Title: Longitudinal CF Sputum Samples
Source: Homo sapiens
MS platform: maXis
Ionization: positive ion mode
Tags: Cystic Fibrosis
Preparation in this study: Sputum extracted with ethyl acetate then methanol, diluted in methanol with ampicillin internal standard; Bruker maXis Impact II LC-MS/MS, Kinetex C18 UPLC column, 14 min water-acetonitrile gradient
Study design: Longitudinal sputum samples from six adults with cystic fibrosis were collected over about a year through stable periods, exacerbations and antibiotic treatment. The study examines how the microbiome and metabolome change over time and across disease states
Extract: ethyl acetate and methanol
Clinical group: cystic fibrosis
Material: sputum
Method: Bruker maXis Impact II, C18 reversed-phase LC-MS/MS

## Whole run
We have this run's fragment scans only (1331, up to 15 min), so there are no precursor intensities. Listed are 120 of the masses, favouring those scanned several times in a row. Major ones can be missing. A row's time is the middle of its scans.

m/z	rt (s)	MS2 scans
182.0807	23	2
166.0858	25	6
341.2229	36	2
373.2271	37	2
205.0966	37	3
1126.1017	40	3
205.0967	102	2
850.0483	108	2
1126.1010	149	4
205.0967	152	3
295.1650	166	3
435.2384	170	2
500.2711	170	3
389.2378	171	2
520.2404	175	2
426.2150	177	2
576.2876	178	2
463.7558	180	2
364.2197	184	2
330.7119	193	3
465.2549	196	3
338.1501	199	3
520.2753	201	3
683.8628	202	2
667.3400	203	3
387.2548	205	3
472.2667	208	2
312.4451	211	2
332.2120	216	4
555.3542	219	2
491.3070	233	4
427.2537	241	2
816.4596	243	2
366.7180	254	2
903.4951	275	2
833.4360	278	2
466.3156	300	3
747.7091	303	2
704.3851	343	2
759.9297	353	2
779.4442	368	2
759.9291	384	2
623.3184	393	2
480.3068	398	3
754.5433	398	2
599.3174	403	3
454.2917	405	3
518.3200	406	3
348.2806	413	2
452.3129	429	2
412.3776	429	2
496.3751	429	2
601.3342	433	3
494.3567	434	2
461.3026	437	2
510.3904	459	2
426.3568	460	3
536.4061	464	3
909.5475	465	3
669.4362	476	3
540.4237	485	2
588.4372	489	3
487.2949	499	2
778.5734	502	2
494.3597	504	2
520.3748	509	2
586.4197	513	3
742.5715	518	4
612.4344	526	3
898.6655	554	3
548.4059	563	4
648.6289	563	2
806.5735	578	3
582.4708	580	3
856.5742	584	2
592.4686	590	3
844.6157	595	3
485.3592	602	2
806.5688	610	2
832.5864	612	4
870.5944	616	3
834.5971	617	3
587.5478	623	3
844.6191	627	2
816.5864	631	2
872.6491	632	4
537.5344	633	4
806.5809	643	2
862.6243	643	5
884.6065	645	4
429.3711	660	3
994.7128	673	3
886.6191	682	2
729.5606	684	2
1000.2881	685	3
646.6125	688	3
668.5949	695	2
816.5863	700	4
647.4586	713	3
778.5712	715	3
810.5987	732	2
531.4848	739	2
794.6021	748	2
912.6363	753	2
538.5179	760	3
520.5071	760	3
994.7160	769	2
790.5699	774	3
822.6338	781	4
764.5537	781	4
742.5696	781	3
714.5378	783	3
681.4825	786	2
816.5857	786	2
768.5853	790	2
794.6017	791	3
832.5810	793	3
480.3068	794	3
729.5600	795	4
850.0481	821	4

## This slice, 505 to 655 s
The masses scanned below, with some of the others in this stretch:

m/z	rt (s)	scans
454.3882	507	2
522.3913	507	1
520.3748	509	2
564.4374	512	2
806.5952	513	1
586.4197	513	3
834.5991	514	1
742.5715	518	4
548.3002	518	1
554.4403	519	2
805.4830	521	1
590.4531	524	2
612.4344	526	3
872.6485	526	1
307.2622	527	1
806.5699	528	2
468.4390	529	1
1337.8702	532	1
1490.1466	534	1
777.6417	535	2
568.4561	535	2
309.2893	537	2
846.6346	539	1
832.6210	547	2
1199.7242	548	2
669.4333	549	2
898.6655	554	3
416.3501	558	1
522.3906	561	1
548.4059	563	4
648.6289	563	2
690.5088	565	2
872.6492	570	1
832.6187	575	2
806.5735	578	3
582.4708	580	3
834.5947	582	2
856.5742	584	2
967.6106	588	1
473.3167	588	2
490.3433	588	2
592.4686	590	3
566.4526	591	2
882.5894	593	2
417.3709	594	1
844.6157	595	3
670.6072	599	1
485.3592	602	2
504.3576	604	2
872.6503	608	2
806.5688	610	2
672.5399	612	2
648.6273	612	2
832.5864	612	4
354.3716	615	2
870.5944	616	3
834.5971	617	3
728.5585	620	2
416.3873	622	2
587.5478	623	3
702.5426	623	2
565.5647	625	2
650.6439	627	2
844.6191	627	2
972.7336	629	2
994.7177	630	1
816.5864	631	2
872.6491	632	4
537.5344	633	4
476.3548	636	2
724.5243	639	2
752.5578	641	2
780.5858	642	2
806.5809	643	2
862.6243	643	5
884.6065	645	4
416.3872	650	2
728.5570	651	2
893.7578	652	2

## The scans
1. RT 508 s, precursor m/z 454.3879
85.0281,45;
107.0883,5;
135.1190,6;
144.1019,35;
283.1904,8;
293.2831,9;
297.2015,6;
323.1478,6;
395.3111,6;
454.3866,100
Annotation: Composition C27H52NO4+; not identified further.
Peak assignments:
m/z 454.3866 C27H52NO4+ (precursor)
m/z 293.2831 C20H37O+
m/z 283.1904 C16H27O4+
m/z 144.1019 C7H14NO2+
m/z 85.0281 C4H5O2+

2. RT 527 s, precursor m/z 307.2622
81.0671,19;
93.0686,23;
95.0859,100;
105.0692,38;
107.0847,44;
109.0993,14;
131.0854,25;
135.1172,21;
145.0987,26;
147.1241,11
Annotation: Composition C20H35O2+; not identified further.
Peak assignments:
m/z 135.1172 C10H15+
m/z 131.0854 C10H11+
m/z 107.0847 C8H11+
m/z 105.0692 C8H9+
m/z 95.0859 C7H11+

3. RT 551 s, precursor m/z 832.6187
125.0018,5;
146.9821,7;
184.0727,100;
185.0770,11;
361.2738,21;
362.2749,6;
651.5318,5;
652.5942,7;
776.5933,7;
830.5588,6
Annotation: Ion C49H87NO7P+, likely [M+H]+ of C49H86NO7P; structure open. Class: Glycerophospholipids.
Peak assignments:
m/z 776.5933 C46H83NO6P+ (C3H4O lost)
m/z 361.2738 C23H37O3+
m/z 184.0727 C5H15NO4P+

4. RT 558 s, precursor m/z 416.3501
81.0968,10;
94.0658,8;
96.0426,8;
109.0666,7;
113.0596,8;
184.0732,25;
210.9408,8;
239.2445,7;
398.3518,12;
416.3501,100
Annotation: Small ions: 113.0596 C6H9O2+.

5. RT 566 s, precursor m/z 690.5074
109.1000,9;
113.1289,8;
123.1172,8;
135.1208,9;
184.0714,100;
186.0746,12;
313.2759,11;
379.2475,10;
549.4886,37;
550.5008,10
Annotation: Precursor ion composition C37H73NO8P+; no structure assigned.
Peak assignments:
m/z 379.2475 C22H35O5+
m/z 313.2759 C22H35N+•
m/z 123.1172 C9H15+
m/z 109.1000 C8H13+

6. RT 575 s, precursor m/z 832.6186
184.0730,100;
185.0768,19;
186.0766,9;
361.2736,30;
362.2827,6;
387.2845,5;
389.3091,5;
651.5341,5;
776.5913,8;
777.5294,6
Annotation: Best ion formula, uncertain: C49H87NO7P+.
Peak assignments:
m/z 776.5913 C46H83NO6P+ (C3H4O lost)
m/z 651.5341 C43H71O4+
m/z 362.2827 C26H36N+
m/z 361.2736 C23H37O3+
m/z 184.0730 C5H15NO4P+

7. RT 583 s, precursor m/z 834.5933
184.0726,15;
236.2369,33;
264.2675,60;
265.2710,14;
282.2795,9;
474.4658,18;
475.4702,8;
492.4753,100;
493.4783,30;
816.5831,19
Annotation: Ion C44H84NO13+, likely [M+H]+ of C44H83NO13; structure open. Class: Sphingolipids.
Peak assignments:
m/z 816.5831 C44H82NO12+ (H2O lost)
m/z 492.4753 C32H62NO2+
m/z 474.4658 C32H60NO+
m/z 264.2675 C18H34N+
m/z 236.2369 C16H30N+

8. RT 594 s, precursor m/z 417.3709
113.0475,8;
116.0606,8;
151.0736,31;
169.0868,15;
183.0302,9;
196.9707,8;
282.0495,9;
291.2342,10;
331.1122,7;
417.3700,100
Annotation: Unassigned.

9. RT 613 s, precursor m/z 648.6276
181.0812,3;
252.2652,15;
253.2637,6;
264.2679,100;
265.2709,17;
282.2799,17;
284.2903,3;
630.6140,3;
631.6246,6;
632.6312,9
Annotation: ceramide; Cer 18:1;O2/24:1; C42H81NO3; [M+H]+. Double-bond positions are not determined.
Peak assignments:
m/z 264.2679 C18H34N+

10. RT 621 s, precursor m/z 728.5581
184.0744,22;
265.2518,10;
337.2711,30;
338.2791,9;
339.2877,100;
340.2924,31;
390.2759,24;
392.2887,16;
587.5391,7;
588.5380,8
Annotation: Composition C41H79NO7P+; not identified further.
Peak assignments:
m/z 587.5391 C39H71O3+
m/z 390.2759 C20H41NO4P+
m/z 339.2877 C21H39O3+
m/z 265.2518 C18H33O+

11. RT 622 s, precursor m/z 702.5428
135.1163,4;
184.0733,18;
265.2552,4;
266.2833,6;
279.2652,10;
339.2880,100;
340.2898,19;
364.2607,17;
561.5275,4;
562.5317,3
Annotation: Composition C39H77NO7P+; not identified further.
Peak assignments:
m/z 364.2607 C18H39NO4P+
m/z 339.2880 C21H39O3+
m/z 266.2833 C18H36N+
m/z 184.0733 C5H15NO4P+

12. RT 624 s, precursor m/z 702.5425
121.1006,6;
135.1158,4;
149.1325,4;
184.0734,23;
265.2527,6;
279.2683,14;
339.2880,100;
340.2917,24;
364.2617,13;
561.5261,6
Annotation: Composition C39H77NO7P+; not identified further.
Peak assignments:
m/z 364.2617 C25H34NO+
m/z 339.2880 C21H39O3+
m/z 279.2683 C19H35O+
m/z 265.2527 C18H33O+
m/z 184.0734 C5H15NO4P+
m/z 135.1158 C10H15+
m/z 121.1006 C9H13+

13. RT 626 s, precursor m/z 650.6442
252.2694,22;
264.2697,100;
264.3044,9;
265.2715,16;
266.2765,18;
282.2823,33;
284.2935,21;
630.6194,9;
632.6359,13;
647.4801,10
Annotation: Best ion formula, uncertain: C42H84NO3+.

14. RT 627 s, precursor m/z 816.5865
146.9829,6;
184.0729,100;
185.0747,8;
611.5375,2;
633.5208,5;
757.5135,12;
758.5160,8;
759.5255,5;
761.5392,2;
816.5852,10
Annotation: Best ion formula, uncertain: C46H84NNaO7P+. Class: Glycerophospholipids.
Peak assignments:
m/z 816.5852 C46H84NNaO7P+ (precursor)
m/z 759.5255 C43H77NaO7P+ (C3H7N lost)
m/z 757.5135 C43H75NaO7P+ (C3H9N lost)
m/z 146.9829 C4H4O4P+

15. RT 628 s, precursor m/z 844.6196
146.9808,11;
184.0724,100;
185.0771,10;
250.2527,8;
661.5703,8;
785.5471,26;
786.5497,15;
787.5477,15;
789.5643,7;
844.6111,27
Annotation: Best ion formula, uncertain: C48H88NNaO7P+.
Peak assignments:
m/z 844.6111 C48H88NNaO7P+ (precursor)
m/z 787.5477 C44H79NNaO7P+•
m/z 786.5497 C45H80NaO7P+•
m/z 250.2527 C17H32N+
m/z 146.9808 C2H5NaO4P+

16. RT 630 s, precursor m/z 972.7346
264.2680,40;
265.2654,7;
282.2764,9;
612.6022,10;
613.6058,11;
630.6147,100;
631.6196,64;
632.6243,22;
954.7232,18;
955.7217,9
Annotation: Ion C54H102NO13+, likely [M+H]+ of C54H101NO13; structure open. Class: Sphingolipids. A better scan would help confirm this.
Peak assignments:
m/z 954.7232 C54H100NO12+ (H2O lost)
m/z 630.6147 C42H80NO2+
m/z 264.2680 C18H34N+

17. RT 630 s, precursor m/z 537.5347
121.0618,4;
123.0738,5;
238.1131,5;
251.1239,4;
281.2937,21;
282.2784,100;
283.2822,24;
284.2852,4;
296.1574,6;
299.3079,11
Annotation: [M+H]+ of C34H68N2O2; a weak lead is N-[2-(hexadecanoylamino)ethyl]hexadecanamide, CCCCCCCCCCCCCCCC(=O)NCCNC(=O)CCCCCCCCCCCCCCC or something close to it. A better scan would help confirm this.
Peak assignments:
m/z 282.2784 C18H36NO+
m/z 281.2937 C18H37N2+

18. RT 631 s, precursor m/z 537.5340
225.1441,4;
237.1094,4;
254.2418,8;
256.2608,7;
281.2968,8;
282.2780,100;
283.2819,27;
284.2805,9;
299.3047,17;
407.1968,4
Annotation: Ion C34H69N2O2+, likely [M+H]+ of C34H68N2O2; structure open.
Candidates for C34H68N2O2 [M+H]+, with the chance of each:
N-[2-(hexadecanoylamino)ethyl]hexadecanamide, CCCCCCCCCCCCCCCC(=O)NCCNC(=O)CCCCCCCCCCCCCCC 0.22
2-hexyl-N-[2-(2-hexyldecanoylamino)ethyl]decanamide, CCCCCCCCC(CCCCCC)C(=O)NCCNC(=O)C(CCCCCC)CCCCCCCC 0.06
something else 0.72
Peak assignments:
m/z 299.3047 C18H39N2O+
m/z 282.2780 C18H36NO+

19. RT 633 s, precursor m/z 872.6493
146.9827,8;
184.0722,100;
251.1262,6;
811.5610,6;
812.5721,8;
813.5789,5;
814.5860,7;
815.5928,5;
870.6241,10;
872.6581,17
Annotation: Tentatively the lipid PC O-44:8 (C52H90NO7P, [M+H]+).
Peak assignments:
m/z 872.6581 C52H91NO7P+ (precursor)
m/z 815.5928 C49H84O7P+ (C3H7N lost)
m/z 813.5789 C49H82O7P+ (C3H9N lost)
m/z 251.1262 C14H19O4+
m/z 184.0722 C5H15NO4P+

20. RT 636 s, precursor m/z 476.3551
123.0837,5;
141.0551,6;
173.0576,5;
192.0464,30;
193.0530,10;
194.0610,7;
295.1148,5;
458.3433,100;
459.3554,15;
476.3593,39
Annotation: Formula candidates: C29H50NO2S+, score 0.24.

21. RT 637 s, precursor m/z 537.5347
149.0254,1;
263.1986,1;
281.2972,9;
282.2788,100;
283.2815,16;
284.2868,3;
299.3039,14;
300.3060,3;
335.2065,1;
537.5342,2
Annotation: [M+H]+ of C34H68N2O2; a weak lead is N-[2-(hexadecanoylamino)ethyl]hexadecanamide, CCCCCCCCCCCCCCCC(=O)NCCNC(=O)CCCCCCCCCCCCCCC or something close to it. A better scan would help confirm this.
Peak assignments:
m/z 537.5342 C34H69N2O2+ (precursor)
m/z 299.3039 C18H39N2O+
m/z 282.2788 C18H36NO+

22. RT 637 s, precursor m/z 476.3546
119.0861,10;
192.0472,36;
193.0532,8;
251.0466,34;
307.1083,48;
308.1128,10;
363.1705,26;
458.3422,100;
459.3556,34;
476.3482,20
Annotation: Best ion formula, uncertain: C29H50NO2S+.

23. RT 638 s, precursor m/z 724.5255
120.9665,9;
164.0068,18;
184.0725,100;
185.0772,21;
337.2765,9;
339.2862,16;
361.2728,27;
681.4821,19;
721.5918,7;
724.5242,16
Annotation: Composition C41H75NO7P+; not identified further. A better scan would help confirm this.
Peak assignments:
m/z 724.5242 C41H75NO7P+ (precursor)
m/z 681.4821 C39H70O7P+ (C2H5N lost)
m/z 361.2728 C23H37O3+
m/z 184.0725 C5H15NO4P+

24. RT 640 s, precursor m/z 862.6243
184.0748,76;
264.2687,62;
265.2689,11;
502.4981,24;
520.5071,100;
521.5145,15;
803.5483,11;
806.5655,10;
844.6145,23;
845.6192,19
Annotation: Precursor loses H2O to 844.6145.

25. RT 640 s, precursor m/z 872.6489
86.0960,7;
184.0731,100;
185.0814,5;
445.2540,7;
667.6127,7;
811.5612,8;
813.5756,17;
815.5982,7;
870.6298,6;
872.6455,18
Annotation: Best ion formula, uncertain: C52H91NO7P+.
Peak assignments:
m/z 872.6455 C52H91NO7P+ (precursor)
m/z 813.5756 C49H82O7P+ (C3H9N lost)
m/z 667.6127 C42H84O3P+
m/z 184.0731 C5H15NO4P+
m/z 86.0960 C5H12N+

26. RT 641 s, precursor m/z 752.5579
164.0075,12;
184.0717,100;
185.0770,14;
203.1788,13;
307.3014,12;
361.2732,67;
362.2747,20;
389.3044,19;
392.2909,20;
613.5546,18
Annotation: Composition C43H79NO7P+; not identified further.
Peak assignments:
m/z 613.5546 C41H73O3+
m/z 392.2909 C20H43NO4P+
m/z 389.3044 C25H41O3+
m/z 361.2732 C23H37O3+
m/z 203.1788 C15H23+

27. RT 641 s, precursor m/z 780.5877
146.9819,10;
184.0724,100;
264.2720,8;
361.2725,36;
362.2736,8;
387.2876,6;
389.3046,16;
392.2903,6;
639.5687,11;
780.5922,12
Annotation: Best ion formula, uncertain: C45H83NO7P+.
Peak assignments:
m/z 780.5922 C45H83NO7P+ (precursor)
m/z 639.5687 C43H75O3+
m/z 392.2903 C20H43NO4P+
m/z 389.3046 C25H41O3+
m/z 387.2876 C25H39O3+
m/z 361.2725 C23H37O3+
m/z 184.0724 C5H15NO4P+

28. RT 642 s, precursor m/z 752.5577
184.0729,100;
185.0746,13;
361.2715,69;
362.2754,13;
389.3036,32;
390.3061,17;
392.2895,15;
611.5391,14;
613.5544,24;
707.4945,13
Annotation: Composition C43H79NO7P+; not identified further.
Peak assignments:
m/z 613.5544 C41H73O3+
m/z 611.5391 C41H71O3+
m/z 389.3036 C25H41O3+
m/z 361.2715 C23H37O3+
m/z 184.0729 C5H15NO4P+

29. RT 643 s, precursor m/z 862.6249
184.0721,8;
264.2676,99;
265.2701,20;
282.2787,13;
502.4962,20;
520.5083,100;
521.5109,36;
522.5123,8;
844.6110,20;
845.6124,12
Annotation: [M+H]+ of Hex2Cer 18:1;O2/16:0, C46H87NO13; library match, given at the level the spectrum supports.
Peak assignments:
m/z 520.5083 C34H66NO2+
m/z 502.4962 C34H64NO+
m/z 282.2787 C18H36NO+
m/z 264.2676 C18H34N+

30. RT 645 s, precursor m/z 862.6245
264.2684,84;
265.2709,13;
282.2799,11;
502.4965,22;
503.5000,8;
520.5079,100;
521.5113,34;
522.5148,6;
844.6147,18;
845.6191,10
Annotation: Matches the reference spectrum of Hex2Cer 18:1;O2/16:0: C46H87NO13, ion [M+H]+.
Peak assignments:
m/z 845.6191 C46H87NO12+•
m/z 844.6147 C46H86NO12+ (H2O lost)
m/z 520.5079 C34H66NO2+
m/z 502.4965 C34H64NO+
m/z 264.2684 C18H34N+

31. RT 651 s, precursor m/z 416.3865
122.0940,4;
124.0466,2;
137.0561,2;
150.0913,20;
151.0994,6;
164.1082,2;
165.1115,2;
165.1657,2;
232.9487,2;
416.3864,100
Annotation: Small ions: 165.1115 C7H17O4+, 150.0913 C9H12NO+.

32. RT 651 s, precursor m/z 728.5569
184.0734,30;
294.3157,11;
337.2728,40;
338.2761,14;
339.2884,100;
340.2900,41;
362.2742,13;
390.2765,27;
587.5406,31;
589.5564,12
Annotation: Composition C41H79NO7P+; not identified further. Class: Glycerophospholipids.
Peak assignments:
m/z 390.2765 C20H41NO4P+
m/z 339.2884 C21H39O3+
m/z 337.2728 C21H37O3+
m/z 294.3157 C20H40N+
m/z 184.0734 C5H15NO4P+

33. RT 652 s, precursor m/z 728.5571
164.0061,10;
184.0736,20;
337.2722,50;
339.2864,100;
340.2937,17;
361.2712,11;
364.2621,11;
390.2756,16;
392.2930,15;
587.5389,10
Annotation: Composition C41H79NO7P+; not identified further.

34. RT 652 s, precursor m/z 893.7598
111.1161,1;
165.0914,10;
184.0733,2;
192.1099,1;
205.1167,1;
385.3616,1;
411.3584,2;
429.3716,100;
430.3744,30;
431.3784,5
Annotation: Best ion formula, uncertain: C58H101O6+. A better scan would help confirm this.
Peak assignments:
m/z 429.3716 C29H49O2+
m/z 165.0914 C10H13O2+

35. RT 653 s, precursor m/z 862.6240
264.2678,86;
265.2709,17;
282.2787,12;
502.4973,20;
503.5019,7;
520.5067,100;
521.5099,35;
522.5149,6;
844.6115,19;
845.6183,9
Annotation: [M+H]+ of Hex2Cer 18:1;O2/16:0, C46H87NO13; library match, given at the level the spectrum supports.
Peak assignments:
m/z 844.6115 C46H86NO12+ (H2O lost)
m/z 520.5067 C34H66NO2+
m/z 502.4973 C34H64NO+
m/z 282.2787 C18H36NO+
m/z 264.2678 C18H34N+

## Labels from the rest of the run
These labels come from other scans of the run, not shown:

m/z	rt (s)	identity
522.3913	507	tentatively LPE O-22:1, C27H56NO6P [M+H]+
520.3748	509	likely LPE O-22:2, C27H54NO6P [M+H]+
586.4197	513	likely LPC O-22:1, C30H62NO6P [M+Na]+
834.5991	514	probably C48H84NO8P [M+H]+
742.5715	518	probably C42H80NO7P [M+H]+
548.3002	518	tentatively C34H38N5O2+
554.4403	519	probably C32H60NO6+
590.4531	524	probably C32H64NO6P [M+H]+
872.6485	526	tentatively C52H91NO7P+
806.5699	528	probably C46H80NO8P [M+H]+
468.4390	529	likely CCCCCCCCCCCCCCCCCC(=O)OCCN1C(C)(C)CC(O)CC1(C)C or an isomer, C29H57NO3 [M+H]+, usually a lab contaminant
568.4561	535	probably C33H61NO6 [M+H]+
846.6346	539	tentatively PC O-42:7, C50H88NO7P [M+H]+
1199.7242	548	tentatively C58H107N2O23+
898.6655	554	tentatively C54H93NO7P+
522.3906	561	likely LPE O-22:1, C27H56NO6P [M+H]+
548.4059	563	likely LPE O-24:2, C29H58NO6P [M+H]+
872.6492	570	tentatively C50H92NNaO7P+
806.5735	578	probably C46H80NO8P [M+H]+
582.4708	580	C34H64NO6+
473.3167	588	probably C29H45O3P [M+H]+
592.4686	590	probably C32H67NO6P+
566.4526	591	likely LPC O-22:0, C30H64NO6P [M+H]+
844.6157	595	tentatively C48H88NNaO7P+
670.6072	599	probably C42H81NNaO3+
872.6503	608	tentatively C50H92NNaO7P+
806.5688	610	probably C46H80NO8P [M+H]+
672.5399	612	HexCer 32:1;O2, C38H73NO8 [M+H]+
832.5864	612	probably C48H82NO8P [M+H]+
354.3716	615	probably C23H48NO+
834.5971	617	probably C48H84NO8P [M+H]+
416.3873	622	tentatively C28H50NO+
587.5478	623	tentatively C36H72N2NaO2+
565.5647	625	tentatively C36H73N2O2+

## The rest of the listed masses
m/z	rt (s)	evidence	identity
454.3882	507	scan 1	C27H52NO4+
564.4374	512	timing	probably [M+H]+ of the molecule that gives 586.4197 (likely LPC O-22:1)
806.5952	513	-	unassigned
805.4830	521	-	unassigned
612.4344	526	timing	probably [M+Na]+ of the molecule that gives 590.4531 (C32H64NO6P)
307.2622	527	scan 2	C20H35O2+
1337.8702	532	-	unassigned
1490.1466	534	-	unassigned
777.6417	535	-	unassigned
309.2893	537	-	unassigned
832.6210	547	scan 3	probably C49H86NO7P [M+H]+
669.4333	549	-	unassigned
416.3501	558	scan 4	unassigned
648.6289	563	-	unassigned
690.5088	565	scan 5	C37H73NO8P+
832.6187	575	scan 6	tentatively C49H87NO7P+
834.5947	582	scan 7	probably C44H83NO13 [M+H]+
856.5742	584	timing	probably [M+Na]+ of the molecule that gives 834.5947 (C44H83NO13)
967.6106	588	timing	probably [2M+Na]+ of the molecule that gives 473.3167 (C29H45O3P)
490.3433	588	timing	probably [M+NH4]+ of the molecule that gives 473.3167 (C29H45O3P)
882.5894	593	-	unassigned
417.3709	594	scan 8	unassigned
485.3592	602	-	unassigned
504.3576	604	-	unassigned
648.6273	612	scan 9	Cer 18:1;O2/24:1, C42H81NO3 [M+H]+
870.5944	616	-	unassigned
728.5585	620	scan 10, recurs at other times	C41H79NO7P+ (perhaps background, or a peak's tail)
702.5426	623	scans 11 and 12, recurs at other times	C39H77NO7P+ (perhaps background, or a peak's tail)
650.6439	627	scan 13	tentatively C42H84NO3+
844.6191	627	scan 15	tentatively C48H88NNaO7P+
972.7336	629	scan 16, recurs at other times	probably C54H101NO13 [M+H]+ (perhaps background, or a peak's tail)
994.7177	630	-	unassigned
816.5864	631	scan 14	tentatively C46H84NNaO7P+
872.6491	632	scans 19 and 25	tentatively PC O-44:8, C52H90NO7P [M+H]+
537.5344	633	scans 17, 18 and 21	tentatively N-[2-(hexadecanoylamino)ethyl]hexadecanamide or an isomer, C34H68N2O2 [M+H]+, usually a lab contaminant
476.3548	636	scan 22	tentatively C29H50NO2S+
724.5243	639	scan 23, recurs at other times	probably C41H75NO7P+ (perhaps background, or a peak's tail)
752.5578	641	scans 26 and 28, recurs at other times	C43H79NO7P+ (perhaps background, or a peak's tail)
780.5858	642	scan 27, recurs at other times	tentatively C45H83NO7P+ (perhaps background, or a peak's tail)
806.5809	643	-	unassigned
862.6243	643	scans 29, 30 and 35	putatively Hex2Cer 18:1;O2/16:0, C46H87NO13 [M+H]+
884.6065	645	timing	probably [M+Na]+ of the molecule that gives 862.6243 (putatively Hex2Cer 18:1;O2/16:0)
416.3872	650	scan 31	unassigned
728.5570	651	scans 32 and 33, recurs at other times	C41H79NO7P+ (perhaps background, or a peak's tail)
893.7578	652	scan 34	tentatively C58H101O6+

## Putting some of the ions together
- At 513 s, 2 masses probably come from one molecule, likely LPC O-22:1 (C30H62NO6P): 586.4197 [M+Na]+ and 564.4374 [M+H]+.
- At 524 s, 2 masses probably come from one molecule, C32H64NO6P: 590.4531 [M+H]+ and 612.4344 [M+Na]+.
- At 582 s, 2 masses probably come from one molecule, C44H83NO13: 834.5947 [M+H]+ and 856.5742 [M+Na]+.
- At 588 s, 3 masses probably come from one molecule, C29H45O3P: 473.3167 [M+H]+, 490.3433 [M+NH4]+ and 967.6106 [2M+Na]+.
- At 643 s, 2 masses probably come from one molecule, putatively Hex2Cer 18:1;O2/16:0 (C46H87NO13): 862.6243 [M+H]+ and 884.6065 [M+Na]+.